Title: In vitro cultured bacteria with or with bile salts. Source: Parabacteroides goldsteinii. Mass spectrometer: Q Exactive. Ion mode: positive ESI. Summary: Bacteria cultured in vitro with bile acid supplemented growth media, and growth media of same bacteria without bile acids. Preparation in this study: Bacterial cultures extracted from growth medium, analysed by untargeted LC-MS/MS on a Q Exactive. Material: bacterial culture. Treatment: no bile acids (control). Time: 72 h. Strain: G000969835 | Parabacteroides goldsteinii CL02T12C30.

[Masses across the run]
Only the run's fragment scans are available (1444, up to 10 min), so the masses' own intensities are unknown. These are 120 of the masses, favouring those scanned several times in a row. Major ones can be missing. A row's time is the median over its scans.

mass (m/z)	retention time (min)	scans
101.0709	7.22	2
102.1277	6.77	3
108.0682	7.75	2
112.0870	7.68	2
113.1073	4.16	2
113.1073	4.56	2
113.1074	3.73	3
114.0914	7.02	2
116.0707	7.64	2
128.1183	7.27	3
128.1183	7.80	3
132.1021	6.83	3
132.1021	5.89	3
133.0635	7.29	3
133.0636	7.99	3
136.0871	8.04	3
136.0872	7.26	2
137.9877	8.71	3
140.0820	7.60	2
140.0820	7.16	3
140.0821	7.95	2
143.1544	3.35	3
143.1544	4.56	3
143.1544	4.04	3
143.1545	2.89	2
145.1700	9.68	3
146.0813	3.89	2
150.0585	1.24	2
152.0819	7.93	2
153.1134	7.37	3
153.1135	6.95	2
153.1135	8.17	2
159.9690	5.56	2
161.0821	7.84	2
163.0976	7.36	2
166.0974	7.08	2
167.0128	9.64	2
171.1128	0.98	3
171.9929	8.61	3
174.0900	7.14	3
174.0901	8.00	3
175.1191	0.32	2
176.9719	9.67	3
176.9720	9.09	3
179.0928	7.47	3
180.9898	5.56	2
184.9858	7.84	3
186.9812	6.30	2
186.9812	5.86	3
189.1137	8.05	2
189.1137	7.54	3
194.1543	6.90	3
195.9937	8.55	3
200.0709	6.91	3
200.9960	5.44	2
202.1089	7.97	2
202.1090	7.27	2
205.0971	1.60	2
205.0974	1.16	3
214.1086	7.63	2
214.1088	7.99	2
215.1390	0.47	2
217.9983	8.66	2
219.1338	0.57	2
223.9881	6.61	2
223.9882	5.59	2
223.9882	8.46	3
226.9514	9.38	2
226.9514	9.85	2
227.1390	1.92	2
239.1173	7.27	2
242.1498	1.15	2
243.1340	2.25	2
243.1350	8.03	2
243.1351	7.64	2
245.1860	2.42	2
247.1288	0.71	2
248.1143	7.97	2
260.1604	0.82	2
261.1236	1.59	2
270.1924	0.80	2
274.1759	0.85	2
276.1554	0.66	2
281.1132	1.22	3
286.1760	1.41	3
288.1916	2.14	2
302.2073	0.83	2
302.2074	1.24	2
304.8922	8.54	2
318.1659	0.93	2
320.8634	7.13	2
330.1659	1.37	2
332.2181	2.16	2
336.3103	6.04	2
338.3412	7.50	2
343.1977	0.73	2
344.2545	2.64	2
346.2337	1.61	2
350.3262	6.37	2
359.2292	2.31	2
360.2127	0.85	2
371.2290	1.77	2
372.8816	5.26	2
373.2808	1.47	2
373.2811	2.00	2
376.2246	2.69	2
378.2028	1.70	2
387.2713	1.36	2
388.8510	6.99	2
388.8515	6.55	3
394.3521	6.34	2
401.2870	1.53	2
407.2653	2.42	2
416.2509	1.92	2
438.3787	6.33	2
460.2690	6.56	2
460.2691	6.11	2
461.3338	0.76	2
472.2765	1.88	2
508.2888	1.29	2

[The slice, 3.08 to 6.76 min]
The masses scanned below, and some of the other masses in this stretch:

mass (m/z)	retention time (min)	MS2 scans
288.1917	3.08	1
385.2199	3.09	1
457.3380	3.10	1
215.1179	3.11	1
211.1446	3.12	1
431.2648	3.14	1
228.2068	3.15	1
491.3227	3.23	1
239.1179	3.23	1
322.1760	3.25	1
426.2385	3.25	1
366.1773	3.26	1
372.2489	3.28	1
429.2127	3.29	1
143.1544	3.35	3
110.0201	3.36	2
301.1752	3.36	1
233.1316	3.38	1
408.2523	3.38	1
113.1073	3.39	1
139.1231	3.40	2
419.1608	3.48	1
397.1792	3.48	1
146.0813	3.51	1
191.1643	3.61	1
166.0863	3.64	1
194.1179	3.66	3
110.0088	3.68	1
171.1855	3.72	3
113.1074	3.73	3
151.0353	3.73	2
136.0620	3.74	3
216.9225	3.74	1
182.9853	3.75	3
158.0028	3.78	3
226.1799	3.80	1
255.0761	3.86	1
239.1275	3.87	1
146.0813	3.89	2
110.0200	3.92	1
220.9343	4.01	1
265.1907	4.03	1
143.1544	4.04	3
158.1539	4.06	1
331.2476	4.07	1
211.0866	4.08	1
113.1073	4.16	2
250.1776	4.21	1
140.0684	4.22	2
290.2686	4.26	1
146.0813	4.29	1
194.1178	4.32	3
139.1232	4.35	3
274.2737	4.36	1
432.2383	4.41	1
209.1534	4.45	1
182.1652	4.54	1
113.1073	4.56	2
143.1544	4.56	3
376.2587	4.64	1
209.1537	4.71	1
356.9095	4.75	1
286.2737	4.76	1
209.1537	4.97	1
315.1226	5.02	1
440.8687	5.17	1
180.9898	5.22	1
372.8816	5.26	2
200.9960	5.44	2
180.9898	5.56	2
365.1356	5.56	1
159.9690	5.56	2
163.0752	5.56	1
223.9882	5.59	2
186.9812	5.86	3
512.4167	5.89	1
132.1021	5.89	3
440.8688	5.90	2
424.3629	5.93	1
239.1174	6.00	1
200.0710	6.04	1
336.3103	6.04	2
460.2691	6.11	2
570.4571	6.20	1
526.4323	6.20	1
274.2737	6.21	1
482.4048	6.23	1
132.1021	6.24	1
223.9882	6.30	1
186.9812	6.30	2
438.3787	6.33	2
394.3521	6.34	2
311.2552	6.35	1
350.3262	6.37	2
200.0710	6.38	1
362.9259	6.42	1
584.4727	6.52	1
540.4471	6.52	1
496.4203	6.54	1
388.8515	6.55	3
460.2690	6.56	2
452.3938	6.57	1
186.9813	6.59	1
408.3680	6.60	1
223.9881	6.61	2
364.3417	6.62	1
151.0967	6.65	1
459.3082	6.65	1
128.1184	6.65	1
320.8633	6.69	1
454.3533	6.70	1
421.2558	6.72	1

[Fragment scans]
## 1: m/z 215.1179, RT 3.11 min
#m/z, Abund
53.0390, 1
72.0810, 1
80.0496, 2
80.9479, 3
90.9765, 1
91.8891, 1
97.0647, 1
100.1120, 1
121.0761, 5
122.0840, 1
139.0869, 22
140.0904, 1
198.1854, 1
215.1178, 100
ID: Likely formula C13H14N2O ([M+H]+, ion C13H15N2O+). Confidence 0.98.
Fragment ions:
  53.0390: C4H5+
  72.0810: C4H10N+
  80.0496: C5H6N+
  121.0761: C7H9N2+ loss of C6H6O
  139.0869: C7H11N2O+ loss of C6H4
  215.1178: precursor

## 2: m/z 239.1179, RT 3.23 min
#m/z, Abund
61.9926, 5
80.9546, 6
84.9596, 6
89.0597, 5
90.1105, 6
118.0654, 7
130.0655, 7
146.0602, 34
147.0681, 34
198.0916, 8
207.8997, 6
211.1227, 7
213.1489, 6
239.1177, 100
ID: Likely formula C15H14N2O ([M+H]+, ion C15H15N2O+). Confidence 0.87.
Possible structures for C15H14N2O [M+H]+ (probability):
  1-methyl-3-(pyridin-4-ylmethyl)-3H-indol-2-one, CN1C(=O)C(Cc2ccncc2)c2ccccc21: 10%
  1-methyl-3-(pyridin-3-ylmethyl)-3H-indol-2-one, CN1C(=O)C(Cc2cccnc2)c2ccccc21: 3%
  other: 87%
Fragment ions:
  118.0654: C8H8N+
  130.0655: C9H8N+
  146.0602: C9H8NO+ loss of C6H7N
  147.0681: C9H9NO+•
  198.0916: C13H12NO+ loss of C2H3N
  211.1227: C14H15N2+ loss of CO
  239.1177: precursor

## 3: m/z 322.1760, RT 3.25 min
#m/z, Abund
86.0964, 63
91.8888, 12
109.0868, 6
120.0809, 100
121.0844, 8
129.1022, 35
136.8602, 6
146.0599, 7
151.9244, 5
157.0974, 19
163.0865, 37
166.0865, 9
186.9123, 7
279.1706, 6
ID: Likely formula C16H23N3O4 ([M+H]+, ion C16H24N3O4+). Confidence 0.98. Likely class: Carboxylic acids and derivatives.
Possible structures for C16H23N3O4 [M+H]+ (probability):
  CC(C)CC(NC(N)=O)C(=O)NC(Cc1ccccc1)C(=O)O (in silico): 7%
  CCC(C)C(NC(N)=O)C(=O)NC(Cc1ccccc1)C(=O)O (in silico): 4%
  other: 89%
Fragment ions:
  86.0964: C5H12N+
  120.0809: C8H10N+
  129.1022: C6H13N2O+
  146.0599: C9H8NO+
  157.0974: C7H13N2O2+
  163.0865: C9H11N2O+
  166.0865: C9H12NO2+
  279.1706: C15H23N2O3+ loss of HNCO

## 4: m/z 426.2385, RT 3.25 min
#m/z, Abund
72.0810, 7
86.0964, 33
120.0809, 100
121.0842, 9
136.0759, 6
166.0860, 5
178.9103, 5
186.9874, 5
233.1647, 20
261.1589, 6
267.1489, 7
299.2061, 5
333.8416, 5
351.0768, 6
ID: Likely formula C24H31N3O4 ([M+H]+, ion C24H32N3O4+). Confidence 0.97. Likely class: Polypeptides.
Possible structures for C24H31N3O4 [M+H]+ (probability):
  Phe-Leu-Phe, CC(C)CC(NC(=O)C(N)Cc1ccccc1)C(=O)NC(Cc1ccccc1)C(=O)O: 25%
  Leu-Phe-Phe, CC(C)CC(N)C(=O)NC(Cc1ccccc1)C(=O)NC(Cc1ccccc1)C(=O)O: 14%
  Phe-Phe-Leu, CC(C)CC(NC(=O)C(Cc1ccccc1)NC(=O)C(N)Cc1ccccc1)C(=O)O: 4%
  Phe-Ile-Phe, CCC(C)C(NC(=O)C(N)Cc1ccccc1)C(=O)NC(Cc1ccccc1)C(=O)O: 3%
  other: 54%
Fragment ions:
  72.0810: C4H10N+
  86.0964: C5H12N+
  120.0809: C8H10N+
  136.0759: C8H10NO+
  166.0860: C9H12NO2+
  233.1647: C14H21N2O+
  267.1489: C17H19N2O+

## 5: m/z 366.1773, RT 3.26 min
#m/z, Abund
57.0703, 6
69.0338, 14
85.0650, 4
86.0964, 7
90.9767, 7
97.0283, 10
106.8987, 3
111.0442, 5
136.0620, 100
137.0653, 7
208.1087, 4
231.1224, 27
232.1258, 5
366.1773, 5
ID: Likely formula C16H23N5O5 ([M+H]+, ion C16H24N5O5+). Confidence 0.97. Likely class: Purine nucleosides.
Fragment ions:
  57.0703: C4H9+
  69.0338: C4H5O+
  86.0964: C5H12N+
  97.0283: C5H5O2+
  111.0442: C6H7O2+
  136.0620: C5H6N5+
  208.1087: C10H14N3O2+
  231.1224: C11H19O5+
  366.1773: precursor

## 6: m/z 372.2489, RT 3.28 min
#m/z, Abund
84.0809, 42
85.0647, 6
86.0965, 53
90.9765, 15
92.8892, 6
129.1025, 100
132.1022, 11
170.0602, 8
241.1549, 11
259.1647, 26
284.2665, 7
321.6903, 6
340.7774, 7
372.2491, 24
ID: Likely formula C18H33N3O5 ([M+H]+, ion C18H34N3O5+). Confidence 0.89. Likely class: Carboxylic acids and derivatives.
Fragment ions:
  84.0809: C5H10N+
  85.0647: C5H9O+
  86.0965: C5H12N+
  129.1025: C6H13N2O+
  132.1022: C6H14NO2+
  170.0602: C11H8NO+
  241.1549: C12H21N2O3+
  259.1647: C12H23N2O4+
  372.2491: precursor

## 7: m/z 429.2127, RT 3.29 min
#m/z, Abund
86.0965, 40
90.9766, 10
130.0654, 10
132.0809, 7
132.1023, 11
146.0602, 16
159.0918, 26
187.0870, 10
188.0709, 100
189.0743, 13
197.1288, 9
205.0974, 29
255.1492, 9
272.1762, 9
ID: Likely formula C22H28N4O5 ([M+H]+, ion C22H29N4O5+). Confidence 0.85.
Possible structures (probability):
  CC(C)CC(NC(=O)C1CCC(=O)N1)C(=O)NC(Cc1c[nH]c2ccccc12)C(=O)O as [M+H]+ (in silico): 7%
  CC(C)CC(NC(=O)C(N)CCC(=O)O)C(=O)NC(Cc1c[nH]c2ccccc12)C(=O)O as [M+H-H2O]+: 4%
  other: 89%
Fragment ions:
  86.0965: C5H12N+
  130.0654: C9H8N+
  132.0809: C9H10N+
  132.1023: C6H14NO2+
  146.0602: C9H8NO+
  159.0918: C10H11N2+
  187.0870: C11H11N2O+
  188.0709: C11H10NO2+
  197.1288: C10H17N2O2+
  205.0974: C11H13N2O2+
  255.1492: C16H19N2O+
  272.1762: C16H22N3O+

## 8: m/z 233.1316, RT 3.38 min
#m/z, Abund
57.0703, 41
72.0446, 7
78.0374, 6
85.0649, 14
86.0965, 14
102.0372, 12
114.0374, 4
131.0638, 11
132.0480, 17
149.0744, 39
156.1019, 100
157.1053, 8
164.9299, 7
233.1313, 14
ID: Likely formula C10H20N2O2S ([M+H]+, ion C10H21N2O2S+). Confidence 0.99. Likely class: Carboxylic acids and derivatives.
Possible structures for C10H20N2O2S [M+H]+ (probability):
  CCC(C)C(=O)NCCC(=O)NCCS (in silico): 15%
  other: 85%
Fragment ions:
  57.0703: C4H9+
  72.0446: C3H6NO+
  78.0374: C2H8NS+
  85.0649: C5H9O+
  86.0965: C5H12N+
  102.0372: C4H8NS+
  131.0638: C5H11N2S+
  132.0480: C5H10NOS+
  149.0744: C5H13N2OS+ loss of C5H8O
  156.1019: C8H14NO2+ loss of C2H7NS
  233.1313: precursor

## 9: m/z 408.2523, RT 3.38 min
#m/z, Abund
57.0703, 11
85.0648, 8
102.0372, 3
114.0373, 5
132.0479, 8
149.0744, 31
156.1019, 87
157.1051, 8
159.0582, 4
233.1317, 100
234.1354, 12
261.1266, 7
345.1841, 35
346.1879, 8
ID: Low-mass fragments fit 156.1019 C8H14NO2+, 85.0648 C5H9O+, 57.0703 C4H9+.

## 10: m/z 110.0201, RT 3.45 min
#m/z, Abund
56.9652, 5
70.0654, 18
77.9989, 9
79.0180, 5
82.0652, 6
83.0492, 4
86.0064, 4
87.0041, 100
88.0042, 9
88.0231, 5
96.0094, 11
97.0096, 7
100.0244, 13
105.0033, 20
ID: Reads as inorganic or metal-containing ion. Confidence 0.91.

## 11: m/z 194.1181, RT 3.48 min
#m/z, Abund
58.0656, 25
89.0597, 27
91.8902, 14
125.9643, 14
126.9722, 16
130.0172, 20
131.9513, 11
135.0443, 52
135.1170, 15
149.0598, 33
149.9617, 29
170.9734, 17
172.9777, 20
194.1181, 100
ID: Tentative composition C11H16NO2+. A better scan would help confirm this.

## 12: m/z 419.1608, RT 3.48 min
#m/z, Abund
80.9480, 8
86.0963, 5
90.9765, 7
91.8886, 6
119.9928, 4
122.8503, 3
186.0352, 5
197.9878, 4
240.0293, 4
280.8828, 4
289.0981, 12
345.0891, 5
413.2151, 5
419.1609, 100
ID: Likely formula C19H28N2O5S ([M+Na]+, ion C19H28N2NaO5S+). This ion alone may not settle the call. Confidence 0.92.
Fragment ions:
  86.0963: C5H12N+
  119.9928: C2H2NO5+
  186.0352: C9H9NNaS+
  240.0293: C8H11NNaO4S+
  289.0981: C13H18N2NaO2S+
  345.0891: C15H18N2NaO4S+ loss of C4H10O
  419.1609: precursor

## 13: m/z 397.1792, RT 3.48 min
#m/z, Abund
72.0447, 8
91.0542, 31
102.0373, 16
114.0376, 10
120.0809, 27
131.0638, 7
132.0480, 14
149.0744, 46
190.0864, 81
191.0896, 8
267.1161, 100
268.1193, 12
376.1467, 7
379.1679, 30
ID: Elutes with scan 12, and together they fit one molecule, C19H28N2O5S, as [M+Na]+ there and [M+H]+ here. That would make the ion C19H29N2O5S+.
Possible structures for C19H28N2O5S [M+H]+ (probability):
  CC(C)(CO)C(O)C(=O)NCCC(=O)NCCSC(=O)Cc1ccccc1 (in silico): 21%
  other: 79%
Fragment ions:
  72.0447: C3H6NO+
  91.0542: C7H7+
  102.0373: C4H8NS+
  114.0376: C5H8NS+
  120.0809: C8H10N+
  131.0638: C5H11N2S+
  132.0480: C5H10NOS+
  149.0744: C5H13N2OS+
  190.0864: C11H12NO2+
  267.1161: C13H19N2O2S+
  379.1679: C19H27N2O4S+ loss of H2O

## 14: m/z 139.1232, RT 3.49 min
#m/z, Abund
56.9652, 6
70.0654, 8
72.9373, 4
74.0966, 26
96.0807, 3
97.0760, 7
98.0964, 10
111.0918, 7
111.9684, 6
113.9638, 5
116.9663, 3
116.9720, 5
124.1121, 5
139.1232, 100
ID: Tentative composition C8H15N2+. A better scan would help confirm this. Confidence 0.72.
Fragment ions:
  70.0654: C4H8N+ loss of C4H7N
  74.0966: C4H12N+ loss of C4H3N
  96.0807: C6H10N+ loss of C2H5N
  97.0760: C5H9N2+ loss of C3H6
  98.0964: C6H12N+ loss of C2H3N
  111.0918: C6H11N2+ loss of C2H4
  139.1232: precursor

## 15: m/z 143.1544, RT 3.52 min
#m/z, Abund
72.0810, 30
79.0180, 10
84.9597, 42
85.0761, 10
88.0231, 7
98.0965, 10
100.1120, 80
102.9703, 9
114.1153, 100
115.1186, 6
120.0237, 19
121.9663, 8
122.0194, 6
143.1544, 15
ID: Likely formula C8H18N2 ([M+H]+, ion C8H19N2+). Confidence 0.74.
Fragment ions:
  72.0810: C4H10N+ loss of C4H9N
  85.0761: C4H9N2+ loss of C4H10
  98.0965: C6H12N+ loss of C2H7N
  100.1120: C6H14N+ loss of C2H5N
  143.1544: precursor

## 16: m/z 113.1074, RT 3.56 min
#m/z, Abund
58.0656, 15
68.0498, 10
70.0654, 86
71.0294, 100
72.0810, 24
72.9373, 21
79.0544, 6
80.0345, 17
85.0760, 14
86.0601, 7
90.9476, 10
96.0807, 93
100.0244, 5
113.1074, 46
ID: Likely formula C6H12N2 ([M+H]+, ion C6H13N2+). Confidence 0.90.
Fragment ions:
  58.0656: C3H8N+ loss of C3H5N
  68.0498: C4H6N+ loss of C2H7N
  70.0654: C4H8N+ loss of C2H5N
  72.0810: C4H10N+ loss of C2H3N
  85.0760: C4H9N2+ loss of C2H4
  96.0807: C6H10N+ loss of NH3
  113.1074: precursor

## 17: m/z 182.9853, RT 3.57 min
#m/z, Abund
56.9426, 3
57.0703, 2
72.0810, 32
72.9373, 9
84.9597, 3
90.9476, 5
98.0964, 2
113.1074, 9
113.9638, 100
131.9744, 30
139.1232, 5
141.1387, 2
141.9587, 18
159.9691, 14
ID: Reads as iron adduct ion (FeC5H7N2O2+). Confidence 0.82.

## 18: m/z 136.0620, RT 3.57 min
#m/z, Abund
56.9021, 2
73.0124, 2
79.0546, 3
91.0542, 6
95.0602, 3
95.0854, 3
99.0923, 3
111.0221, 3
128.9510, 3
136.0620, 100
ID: Tentative composition C5H6N5+.

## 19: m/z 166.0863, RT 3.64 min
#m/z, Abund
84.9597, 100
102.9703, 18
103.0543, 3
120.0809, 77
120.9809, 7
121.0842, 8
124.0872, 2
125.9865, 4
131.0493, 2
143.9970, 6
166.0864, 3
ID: Ion formula C9H12NO2+; adduct and structure open. A better scan would help confirm this. Much of the strong signal is not assigned to this ion.

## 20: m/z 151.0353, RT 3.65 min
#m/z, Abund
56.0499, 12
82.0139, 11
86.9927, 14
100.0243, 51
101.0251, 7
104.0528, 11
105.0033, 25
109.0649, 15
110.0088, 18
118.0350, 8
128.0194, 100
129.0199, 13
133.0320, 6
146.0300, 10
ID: Reads as magnesium adduct ion (MgC5H7N2O2+). Confidence 0.79.

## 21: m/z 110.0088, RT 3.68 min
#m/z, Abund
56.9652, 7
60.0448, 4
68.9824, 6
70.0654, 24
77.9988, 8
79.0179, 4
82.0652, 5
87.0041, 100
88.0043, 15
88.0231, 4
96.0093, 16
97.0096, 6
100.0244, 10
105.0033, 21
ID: Reads as magnesium adduct ion (MgC3H4NO2+). Confidence 0.94.

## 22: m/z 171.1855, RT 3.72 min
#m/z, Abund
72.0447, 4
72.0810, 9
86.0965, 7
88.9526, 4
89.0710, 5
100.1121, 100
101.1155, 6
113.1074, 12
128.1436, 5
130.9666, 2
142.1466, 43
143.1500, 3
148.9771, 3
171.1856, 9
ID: Likely formula C10H22N2 ([M+H]+, ion C10H23N2+). Confidence 0.89.
Possible structures for C10H22N2 [M+H]+ (probability):
  N,N,N',N'-tetraethylethene-1,2-diamine, CCN(C=CN(CC)CC)CC: 17%
  other: 83%
Fragment ions:
  72.0810: C4H10N+ loss of C6H13N
  86.0965: C5H12N+ loss of C5H11N
  100.1121: C6H14N+ loss of C4H9N
  113.1074: C6H13N2+ loss of C4H10
  128.1436: C8H18N+ loss of C2H5N
  171.1856: precursor

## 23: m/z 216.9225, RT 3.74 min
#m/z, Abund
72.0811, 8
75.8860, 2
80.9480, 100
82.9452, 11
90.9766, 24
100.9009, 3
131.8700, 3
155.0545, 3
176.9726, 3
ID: Reads as salt cluster ion (C2O2ClF3Na3+). Confidence 0.97.

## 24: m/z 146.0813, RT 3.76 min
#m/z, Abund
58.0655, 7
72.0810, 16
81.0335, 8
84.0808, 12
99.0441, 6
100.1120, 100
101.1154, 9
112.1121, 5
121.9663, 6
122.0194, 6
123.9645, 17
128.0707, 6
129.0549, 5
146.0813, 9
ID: Tentative composition C6H12NO3+. Much of the strong signal is not assigned to this ion.

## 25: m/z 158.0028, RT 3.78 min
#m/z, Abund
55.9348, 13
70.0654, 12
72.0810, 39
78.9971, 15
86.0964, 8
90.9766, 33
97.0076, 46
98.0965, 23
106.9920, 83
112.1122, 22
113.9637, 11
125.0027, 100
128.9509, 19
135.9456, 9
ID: No confident match or formula.

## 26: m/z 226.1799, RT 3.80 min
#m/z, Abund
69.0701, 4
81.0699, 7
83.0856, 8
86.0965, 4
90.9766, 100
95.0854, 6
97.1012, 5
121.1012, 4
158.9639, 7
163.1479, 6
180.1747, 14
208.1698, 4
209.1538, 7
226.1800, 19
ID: Tentative composition C13H24NO2+. Much of the strong signal is not assigned to this ion.

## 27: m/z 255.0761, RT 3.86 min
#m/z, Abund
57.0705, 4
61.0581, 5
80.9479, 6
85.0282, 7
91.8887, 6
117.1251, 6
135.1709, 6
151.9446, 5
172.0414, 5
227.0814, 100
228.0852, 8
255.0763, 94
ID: Tentative composition C14H11N2O3+. Confidence 0.76.
Possible structures for C14H10N2O3 [M+H]+ (probability):
  N-[3-(1,3-benzoxazol-2-yl)-4-hydroxyphenyl]formamide, O=CNc1ccc(O)c(-c2nc3ccccc3o2)c1: 12%
  other: 88%
Fragment ions:
  85.0282: C4H5O2+
  227.0814: C13H11N2O2+ loss of CO
  255.0763: precursor

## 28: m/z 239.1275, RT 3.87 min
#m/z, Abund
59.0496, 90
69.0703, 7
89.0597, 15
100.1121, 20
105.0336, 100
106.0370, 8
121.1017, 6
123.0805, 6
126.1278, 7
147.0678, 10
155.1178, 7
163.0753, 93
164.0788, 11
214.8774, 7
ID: Likely formula C13H18O4 ([M+H]+, ion C13H19O4+). Confidence 0.97. Likely class: Benzene and substituted derivatives.
Possible structures for C13H18O4 [M+H]+ (probability):
  1-(1-hydroxypropan-2-yloxy)propan-2-yl benzoate, CC(CO)OCC(C)OC(=O)c1ccccc1: 5%
  3-(3-hydroxypropoxy)propyl benzoate, O=C(OCCCOCCCO)c1ccccc1: 4%
  1-(2-hydroxypropoxy)propan-2-yl benzoate, CC(O)COCC(C)OC(=O)c1ccccc1: 3%
  other: 88%
Fragment ions:
  59.0496: C3H7O+
  69.0703: C5H9+
  89.0597: C4H9O2+
  105.0336: C7H5O+
  121.1017: C9H13+
  123.0805: C8H11O+
  163.0753: C10H11O2+ loss of C3H8O2

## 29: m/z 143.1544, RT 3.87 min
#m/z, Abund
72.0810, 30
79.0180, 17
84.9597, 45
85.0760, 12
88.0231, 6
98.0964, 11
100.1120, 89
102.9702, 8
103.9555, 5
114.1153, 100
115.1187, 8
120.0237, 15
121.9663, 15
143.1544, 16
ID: Likely formula C8H18N2 ([M+H]+, ion C8H19N2+). Confidence 0.74.
Fragment ions:
  72.0810: C4H10N+ loss of C4H9N
  85.0760: C4H9N2+ loss of C4H10
  98.0964: C6H12N+ loss of C2H7N
  100.1120: C6H14N+ loss of C2H5N
  143.1544: precursor

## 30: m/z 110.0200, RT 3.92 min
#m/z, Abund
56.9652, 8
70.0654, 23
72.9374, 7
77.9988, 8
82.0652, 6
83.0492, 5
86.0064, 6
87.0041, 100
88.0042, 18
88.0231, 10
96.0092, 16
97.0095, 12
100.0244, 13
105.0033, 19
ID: Reads as inorganic or metal-containing ion. Confidence 0.91.

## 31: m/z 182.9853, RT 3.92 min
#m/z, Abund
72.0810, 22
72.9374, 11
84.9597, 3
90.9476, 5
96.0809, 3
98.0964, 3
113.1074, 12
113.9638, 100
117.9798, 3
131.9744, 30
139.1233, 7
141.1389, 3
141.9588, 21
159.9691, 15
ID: Reads as inorganic or metal-containing ion. Confidence 0.80.

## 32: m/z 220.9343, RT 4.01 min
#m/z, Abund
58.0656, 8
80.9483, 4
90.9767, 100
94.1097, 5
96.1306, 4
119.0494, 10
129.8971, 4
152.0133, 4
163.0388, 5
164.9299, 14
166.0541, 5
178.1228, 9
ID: Reads as inorganic or metal-containing ion. A better scan would help confirm this. Confidence 0.78.

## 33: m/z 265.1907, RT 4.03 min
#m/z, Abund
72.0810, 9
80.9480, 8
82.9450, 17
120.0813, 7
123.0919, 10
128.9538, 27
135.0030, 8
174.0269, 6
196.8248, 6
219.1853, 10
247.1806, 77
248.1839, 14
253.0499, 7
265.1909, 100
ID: Ion formula C15H25N2O2+; adduct and structure open. Confidence 0.96.
Fragment ions:
  72.0810: C4H10N+
  120.0813: C8H10N+
  123.0919: C7H11N2+
  219.1853: C14H23N2+ loss of CH2O2
  247.1806: C15H23N2O+ loss of H2O
  265.1909: precursor

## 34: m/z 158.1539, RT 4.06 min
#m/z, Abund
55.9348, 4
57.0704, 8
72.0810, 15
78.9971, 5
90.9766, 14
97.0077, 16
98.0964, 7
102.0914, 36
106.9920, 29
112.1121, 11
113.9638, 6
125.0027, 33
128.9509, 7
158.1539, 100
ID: Ion formula C9H20NO+; adduct and structure open.

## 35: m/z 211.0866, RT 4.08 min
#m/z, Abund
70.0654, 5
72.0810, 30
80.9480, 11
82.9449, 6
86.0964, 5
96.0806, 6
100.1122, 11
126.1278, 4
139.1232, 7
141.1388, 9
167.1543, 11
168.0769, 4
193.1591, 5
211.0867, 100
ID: Tentative composition C13H11N2O+. This spectrum alone may not be enough to confirm it.

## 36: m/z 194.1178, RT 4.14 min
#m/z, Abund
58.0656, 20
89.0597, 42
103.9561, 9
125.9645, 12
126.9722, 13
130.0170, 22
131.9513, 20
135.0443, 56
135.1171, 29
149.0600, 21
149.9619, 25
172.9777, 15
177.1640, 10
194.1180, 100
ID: Ion formula C11H16NO2+; adduct and structure open. A better scan would help confirm this. Confidence 0.97.
Possible structures (probability):
  (3-carboxyphenyl)methyl-trimethylazanium, C[N+](C)(C)Cc1cccc(C(=O)O)c1 as [M]+: 20%
  (4-carboxyphenyl)methyl-trimethylazanium, C[N+](C)(C)Cc1ccc(C(=O)O)cc1 as [M]+: 15%
  1,3-Benzodioxolylbutanamine, CCC(N)Cc1ccc2c(c1)OCO2 as [M+H]+: 10%
  other: 55%
Fragment ions:
  58.0656: C3H8N+
  135.0443: C8H7O2+ loss of C3H9N
  135.1171: C10H15+ loss of CHNO2
  149.0600: C9H9O2+ loss of C2H7N
  194.1180: precursor

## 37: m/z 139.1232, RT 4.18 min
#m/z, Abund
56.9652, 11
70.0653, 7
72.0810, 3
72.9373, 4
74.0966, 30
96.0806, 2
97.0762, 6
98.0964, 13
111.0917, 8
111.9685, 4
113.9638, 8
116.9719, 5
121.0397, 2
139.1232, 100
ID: Tentative composition C8H15N2+. This spectrum alone may not be enough to confirm it. Confidence 0.73.
Fragment ions:
  70.0653: C4H8N+ loss of C4H7N
  72.0810: C4H10N+ loss of C4H5N
  74.0966: C4H12N+ loss of C4H3N
  96.0806: C6H10N+ loss of C2H5N
  97.0762: C5H9N2+ loss of C3H6
  98.0964: C6H12N+ loss of C2H3N
  111.0917: C6H11N2+ loss of C2H4
  139.1232: precursor

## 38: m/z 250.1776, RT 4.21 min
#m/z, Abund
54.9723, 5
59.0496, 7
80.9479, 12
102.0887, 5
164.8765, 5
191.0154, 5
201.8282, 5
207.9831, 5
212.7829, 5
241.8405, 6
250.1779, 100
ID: Ion formula C13H25NNaO2+; adduct and structure open. This ion alone may not settle the call.

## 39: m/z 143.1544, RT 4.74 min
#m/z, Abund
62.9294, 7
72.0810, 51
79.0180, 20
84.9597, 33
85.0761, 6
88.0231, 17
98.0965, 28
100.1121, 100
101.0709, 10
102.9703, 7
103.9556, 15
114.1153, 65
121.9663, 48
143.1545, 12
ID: Ion formula C8H19N2+; adduct and structure open. Confidence 0.90.
Fragment ions:
  72.0810: C4H10N+ loss of C4H9N
  85.0761: C4H9N2+ loss of C4H10
  98.0965: C6H12N+ loss of C2H7N
  100.1121: C6H14N+ loss of C2H5N
  143.1545: precursor

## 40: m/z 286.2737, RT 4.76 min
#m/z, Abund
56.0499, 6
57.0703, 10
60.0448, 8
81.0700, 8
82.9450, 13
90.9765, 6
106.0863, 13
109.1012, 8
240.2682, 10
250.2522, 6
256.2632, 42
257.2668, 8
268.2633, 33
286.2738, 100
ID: Ion formula C17H36NO2+; adduct and structure open. Confidence 1.00.
Possible structures for C17H35NO2 [M+H]+ (probability):
  3-dehydro-15-methylhexadecasphinganine, CC(C)CCCCCCCCCCCC(=O)C(N)CO: 14%
  2-amino-1-hydroxyheptadecan-3-one, CCCCCCCCCCCCCCC(=O)C(N)CO: 4%
  other: 82%
Fragment ions:
  56.0499: C3H6N+
  57.0703: C4H9+
  60.0448: C2H6NO+
  81.0700: C6H9+
  106.0863: C4H12NO2+
  109.1012: C8H13+
  240.2682: C16H34N+ loss of CH2O2
  250.2522: C17H32N+ loss of 2 H2O
  256.2632: C16H34NO+ loss of CH2O
  268.2633: C17H34NO+ loss of H2O
  286.2738: precursor

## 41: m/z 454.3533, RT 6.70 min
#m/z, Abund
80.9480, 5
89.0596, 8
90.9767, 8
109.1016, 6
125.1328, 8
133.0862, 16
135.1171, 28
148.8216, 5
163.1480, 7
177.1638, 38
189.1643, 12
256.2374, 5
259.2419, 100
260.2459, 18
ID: Likely formula C26H44O5 ([M+NH4]+, ion C26H48NO5+). Confidence 0.93. Likely class: Prenol lipids.
Possible structures for C26H44O5 [M+NH4]+ (probability):
  CC(C)C1=CC2CCC3C(C)(C(=O)OCCOCCOCCO)CCCC3(C)C2CC1 (in silico): 12%
  other: 88%
Fragment ions:
  109.1016: C8H13+
  125.1328: C9H17+
  135.1171: C10H15+
  163.1480: C12H19+
  177.1638: C13H21+
  189.1643: C14H21+
  259.2419: C19H31+

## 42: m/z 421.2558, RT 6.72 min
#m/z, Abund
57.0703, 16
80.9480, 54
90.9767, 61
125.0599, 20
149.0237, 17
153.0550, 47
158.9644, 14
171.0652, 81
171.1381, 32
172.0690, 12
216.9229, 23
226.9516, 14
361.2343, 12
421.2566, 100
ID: Ion formula C22H38NaO6+; adduct and structure open. Confidence 0.91. Likely class: Carboxylic acids and derivatives. This ion alone may not settle the call.
Fragment ions:
  57.0703: C4H9+
  125.0599: C7H9O2+
  149.0237: C8H5O3+
  153.0550: C8H9O3+
  171.0652: C8H11O4+
  171.1381: C10H19O2+
  361.2343: C20H34NaO4+ loss of C2H4O2
  421.2566: precursor

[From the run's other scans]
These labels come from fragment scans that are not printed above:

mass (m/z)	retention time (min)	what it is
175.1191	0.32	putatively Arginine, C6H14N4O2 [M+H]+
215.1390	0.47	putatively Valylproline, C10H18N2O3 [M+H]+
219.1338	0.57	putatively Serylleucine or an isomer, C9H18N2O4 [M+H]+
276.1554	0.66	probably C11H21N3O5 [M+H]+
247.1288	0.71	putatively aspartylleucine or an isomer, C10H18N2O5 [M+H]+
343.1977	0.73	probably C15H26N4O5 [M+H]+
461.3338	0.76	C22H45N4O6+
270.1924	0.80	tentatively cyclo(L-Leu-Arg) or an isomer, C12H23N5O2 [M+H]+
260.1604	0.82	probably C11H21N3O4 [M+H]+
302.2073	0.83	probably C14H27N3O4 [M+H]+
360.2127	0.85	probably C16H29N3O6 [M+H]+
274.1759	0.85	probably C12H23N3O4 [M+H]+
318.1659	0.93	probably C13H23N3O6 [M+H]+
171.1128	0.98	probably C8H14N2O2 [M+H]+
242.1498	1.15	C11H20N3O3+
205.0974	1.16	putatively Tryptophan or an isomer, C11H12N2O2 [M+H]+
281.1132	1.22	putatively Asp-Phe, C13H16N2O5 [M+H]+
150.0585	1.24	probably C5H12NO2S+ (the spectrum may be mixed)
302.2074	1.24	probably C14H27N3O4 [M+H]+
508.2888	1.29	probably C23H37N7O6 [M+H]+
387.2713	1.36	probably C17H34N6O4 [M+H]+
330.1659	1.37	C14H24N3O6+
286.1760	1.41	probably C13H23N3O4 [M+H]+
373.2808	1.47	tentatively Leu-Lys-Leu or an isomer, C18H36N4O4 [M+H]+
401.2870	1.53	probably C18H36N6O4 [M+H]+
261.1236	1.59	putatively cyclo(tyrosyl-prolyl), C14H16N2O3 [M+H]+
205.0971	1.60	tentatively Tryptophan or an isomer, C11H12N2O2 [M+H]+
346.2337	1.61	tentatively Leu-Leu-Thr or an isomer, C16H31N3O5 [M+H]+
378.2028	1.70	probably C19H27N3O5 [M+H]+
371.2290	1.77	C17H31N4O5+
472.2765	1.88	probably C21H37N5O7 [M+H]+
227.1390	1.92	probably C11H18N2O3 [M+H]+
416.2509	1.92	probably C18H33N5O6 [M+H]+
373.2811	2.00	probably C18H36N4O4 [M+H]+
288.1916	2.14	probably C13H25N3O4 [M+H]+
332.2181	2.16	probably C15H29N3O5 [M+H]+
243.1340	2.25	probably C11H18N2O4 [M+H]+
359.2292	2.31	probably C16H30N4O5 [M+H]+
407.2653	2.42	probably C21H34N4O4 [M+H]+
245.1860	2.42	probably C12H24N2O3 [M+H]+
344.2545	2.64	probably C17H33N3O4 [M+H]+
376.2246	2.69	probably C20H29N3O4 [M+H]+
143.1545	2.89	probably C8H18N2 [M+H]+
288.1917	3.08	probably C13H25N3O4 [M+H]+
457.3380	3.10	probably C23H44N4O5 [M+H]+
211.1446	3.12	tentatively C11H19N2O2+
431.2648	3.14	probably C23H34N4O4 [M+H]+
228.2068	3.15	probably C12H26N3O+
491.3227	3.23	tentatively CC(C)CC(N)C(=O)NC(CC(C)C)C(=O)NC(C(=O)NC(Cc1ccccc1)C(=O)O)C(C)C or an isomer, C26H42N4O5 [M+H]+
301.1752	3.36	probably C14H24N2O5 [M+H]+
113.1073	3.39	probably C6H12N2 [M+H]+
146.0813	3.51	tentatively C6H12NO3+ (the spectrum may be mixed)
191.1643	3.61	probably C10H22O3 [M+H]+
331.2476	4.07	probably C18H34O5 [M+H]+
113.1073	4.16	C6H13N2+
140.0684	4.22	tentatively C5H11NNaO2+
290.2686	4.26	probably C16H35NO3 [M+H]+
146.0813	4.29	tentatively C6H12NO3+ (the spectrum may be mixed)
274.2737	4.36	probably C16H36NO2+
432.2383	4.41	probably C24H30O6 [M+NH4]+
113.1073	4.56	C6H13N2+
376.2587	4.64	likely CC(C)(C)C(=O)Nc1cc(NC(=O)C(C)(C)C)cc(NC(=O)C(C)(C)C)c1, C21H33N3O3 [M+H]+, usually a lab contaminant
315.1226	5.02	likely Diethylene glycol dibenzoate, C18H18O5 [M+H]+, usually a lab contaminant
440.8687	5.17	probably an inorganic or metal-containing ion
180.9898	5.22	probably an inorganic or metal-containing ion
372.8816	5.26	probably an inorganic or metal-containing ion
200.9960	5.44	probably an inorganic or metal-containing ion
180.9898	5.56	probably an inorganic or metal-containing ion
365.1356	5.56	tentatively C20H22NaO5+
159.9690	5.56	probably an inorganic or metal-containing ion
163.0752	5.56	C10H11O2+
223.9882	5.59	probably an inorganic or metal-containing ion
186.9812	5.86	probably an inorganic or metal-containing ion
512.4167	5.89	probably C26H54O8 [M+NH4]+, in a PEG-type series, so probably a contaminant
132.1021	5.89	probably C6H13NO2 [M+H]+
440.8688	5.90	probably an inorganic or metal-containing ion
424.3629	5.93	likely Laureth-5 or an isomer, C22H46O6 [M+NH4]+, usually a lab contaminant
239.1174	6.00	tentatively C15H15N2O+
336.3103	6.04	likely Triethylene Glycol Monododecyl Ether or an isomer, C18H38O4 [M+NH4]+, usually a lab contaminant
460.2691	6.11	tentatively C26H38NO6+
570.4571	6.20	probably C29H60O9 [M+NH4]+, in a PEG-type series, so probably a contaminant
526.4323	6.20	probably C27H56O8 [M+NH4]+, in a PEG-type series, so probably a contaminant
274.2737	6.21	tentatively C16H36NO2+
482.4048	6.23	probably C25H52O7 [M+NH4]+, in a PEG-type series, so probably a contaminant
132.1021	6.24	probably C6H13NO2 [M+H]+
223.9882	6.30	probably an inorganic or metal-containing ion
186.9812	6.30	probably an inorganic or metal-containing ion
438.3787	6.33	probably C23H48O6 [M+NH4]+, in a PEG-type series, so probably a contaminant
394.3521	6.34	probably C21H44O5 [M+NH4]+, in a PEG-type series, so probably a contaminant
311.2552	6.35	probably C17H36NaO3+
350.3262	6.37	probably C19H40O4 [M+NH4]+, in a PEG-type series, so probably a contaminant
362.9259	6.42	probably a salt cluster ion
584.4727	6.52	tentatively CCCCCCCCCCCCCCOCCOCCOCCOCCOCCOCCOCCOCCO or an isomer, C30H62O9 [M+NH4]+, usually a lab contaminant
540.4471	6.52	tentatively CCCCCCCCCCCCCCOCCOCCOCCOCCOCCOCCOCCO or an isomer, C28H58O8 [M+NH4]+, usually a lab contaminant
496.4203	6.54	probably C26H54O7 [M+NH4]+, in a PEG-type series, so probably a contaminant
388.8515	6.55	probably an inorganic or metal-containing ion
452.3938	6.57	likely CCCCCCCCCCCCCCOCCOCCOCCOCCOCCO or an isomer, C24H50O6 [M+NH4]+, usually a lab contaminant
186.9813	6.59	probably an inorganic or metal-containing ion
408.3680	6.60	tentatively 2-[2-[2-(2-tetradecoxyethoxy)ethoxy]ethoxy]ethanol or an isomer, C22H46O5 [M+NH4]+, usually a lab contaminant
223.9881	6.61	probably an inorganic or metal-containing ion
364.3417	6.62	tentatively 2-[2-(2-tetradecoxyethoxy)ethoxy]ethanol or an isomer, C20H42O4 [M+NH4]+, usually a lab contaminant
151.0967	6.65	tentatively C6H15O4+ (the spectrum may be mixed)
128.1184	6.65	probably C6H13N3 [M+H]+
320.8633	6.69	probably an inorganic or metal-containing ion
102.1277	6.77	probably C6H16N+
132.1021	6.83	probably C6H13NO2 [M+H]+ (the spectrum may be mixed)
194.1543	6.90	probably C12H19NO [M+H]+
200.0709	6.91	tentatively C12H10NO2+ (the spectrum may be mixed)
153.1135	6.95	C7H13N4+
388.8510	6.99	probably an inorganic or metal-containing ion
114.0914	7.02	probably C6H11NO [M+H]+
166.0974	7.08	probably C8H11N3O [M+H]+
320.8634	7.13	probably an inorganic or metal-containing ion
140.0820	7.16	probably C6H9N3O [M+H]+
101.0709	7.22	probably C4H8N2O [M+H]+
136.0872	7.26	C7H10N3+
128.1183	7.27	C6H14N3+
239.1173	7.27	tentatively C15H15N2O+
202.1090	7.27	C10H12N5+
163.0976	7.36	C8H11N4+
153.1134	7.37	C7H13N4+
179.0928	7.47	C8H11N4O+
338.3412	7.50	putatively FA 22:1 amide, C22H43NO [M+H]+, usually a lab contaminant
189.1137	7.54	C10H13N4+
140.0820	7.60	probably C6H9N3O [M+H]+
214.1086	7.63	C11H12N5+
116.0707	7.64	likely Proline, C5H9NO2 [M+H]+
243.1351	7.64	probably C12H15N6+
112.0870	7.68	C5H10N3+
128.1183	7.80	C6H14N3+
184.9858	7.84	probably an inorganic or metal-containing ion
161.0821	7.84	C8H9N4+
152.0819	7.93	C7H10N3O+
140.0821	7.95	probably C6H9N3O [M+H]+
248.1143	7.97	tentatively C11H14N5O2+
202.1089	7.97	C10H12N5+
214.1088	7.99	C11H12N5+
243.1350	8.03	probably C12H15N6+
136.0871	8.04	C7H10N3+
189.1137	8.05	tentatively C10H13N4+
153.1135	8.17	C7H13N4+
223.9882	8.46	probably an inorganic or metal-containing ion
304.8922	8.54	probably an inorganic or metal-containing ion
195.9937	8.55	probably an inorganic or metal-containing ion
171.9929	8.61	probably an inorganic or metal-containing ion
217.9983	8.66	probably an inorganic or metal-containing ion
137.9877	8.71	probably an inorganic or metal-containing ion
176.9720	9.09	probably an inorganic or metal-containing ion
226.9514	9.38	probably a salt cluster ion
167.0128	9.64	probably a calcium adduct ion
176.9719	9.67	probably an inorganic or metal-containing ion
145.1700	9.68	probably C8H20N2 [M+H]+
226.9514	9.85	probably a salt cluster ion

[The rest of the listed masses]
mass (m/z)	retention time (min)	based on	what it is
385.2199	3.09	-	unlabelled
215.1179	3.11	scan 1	probably C13H14N2O [M+H]+
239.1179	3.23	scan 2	probably C15H14N2O [M+H]+
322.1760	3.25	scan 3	probably C16H23N3O4 [M+H]+
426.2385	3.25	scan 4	probably C24H31N3O4 [M+H]+
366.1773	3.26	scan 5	probably C16H23N5O5 [M+H]+
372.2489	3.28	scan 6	probably C18H33N3O5 [M+H]+
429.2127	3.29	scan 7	probably C22H28N4O5 [M+H]+
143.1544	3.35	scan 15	probably C8H18N2 [M+H]+
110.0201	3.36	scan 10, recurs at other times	probably an inorganic or metal-containing ion (perhaps background, or a peak's tail)
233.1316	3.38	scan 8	probably C10H20N2O2S [M+H]+
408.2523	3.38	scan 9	unlabelled
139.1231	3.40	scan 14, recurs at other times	tentatively C8H15N2+ (perhaps background, or a peak's tail)
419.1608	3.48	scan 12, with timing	probably [M+Na]+ of the molecule that gives 397.1792 (C19H28N2O5S)
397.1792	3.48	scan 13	probably C19H28N2O5S [M+H]+
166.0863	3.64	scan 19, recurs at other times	probably C9H12NO2+ (the spectrum may be mixed) (perhaps background, or a peak's tail)
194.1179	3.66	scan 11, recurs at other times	tentatively C11H16NO2+ (perhaps background, or a peak's tail)
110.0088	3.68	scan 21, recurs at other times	probably a magnesium adduct ion (perhaps background, or a peak's tail)
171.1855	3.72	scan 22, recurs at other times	probably C10H22N2 [M+H]+ (perhaps background, or a peak's tail)
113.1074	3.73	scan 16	probably C6H12N2 [M+H]+
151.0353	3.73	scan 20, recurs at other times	probably a magnesium adduct ion (perhaps background, or a peak's tail)
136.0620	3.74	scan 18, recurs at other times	tentatively C5H6N5+ (perhaps background, or a peak's tail)
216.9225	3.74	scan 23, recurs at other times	probably a salt cluster ion (perhaps background, or a peak's tail)
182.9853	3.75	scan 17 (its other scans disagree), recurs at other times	probably an iron adduct ion (perhaps background, or a peak's tail)
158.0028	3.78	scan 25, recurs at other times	unlabelled (perhaps background, or a peak's tail)
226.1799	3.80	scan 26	tentatively C13H24NO2+ (the spectrum may be mixed)
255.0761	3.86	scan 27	tentatively C14H11N2O3+
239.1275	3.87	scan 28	probably C13H18O4 [M+H]+
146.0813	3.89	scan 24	tentatively C6H12NO3+ (the spectrum may be mixed)
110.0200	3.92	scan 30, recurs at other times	probably an inorganic or metal-containing ion (perhaps background, or a peak's tail)
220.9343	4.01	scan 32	probably an inorganic or metal-containing ion
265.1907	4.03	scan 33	C15H25N2O2+
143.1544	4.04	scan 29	probably C8H18N2 [M+H]+
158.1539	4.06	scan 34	probably C9H20NO+
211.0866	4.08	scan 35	tentatively C13H11N2O+
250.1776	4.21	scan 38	probably C13H25NNaO2+
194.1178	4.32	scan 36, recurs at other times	probably C11H16NO2+ (perhaps background, or a peak's tail)
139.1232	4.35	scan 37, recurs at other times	tentatively C8H15N2+ (perhaps background, or a peak's tail)
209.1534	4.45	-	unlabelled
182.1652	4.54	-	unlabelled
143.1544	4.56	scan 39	C8H19N2+
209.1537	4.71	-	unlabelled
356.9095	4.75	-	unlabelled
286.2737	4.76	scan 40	C17H36NO2+
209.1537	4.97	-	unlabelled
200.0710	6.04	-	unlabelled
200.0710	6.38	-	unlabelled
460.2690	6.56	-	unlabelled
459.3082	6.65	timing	probably [M+Na]+ of the molecule that gives 454.3533 (C26H44O5)
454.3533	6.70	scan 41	probably C26H44O5 [M+NH4]+
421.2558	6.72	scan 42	probably C22H38NaO6+
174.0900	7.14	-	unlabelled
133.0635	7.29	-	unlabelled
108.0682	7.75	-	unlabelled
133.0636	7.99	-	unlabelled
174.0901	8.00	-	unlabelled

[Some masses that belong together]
- At 3.48 min, 2 masses probably come from one molecule, C19H28N2O5S: 397.1792 [M+H]+ and 419.1608 [M+Na]+.
- At 6.70 min, 2 masses probably come from one molecule, C26H44O5: 454.3533 [M+NH4]+ and 459.3082 [M+Na]+.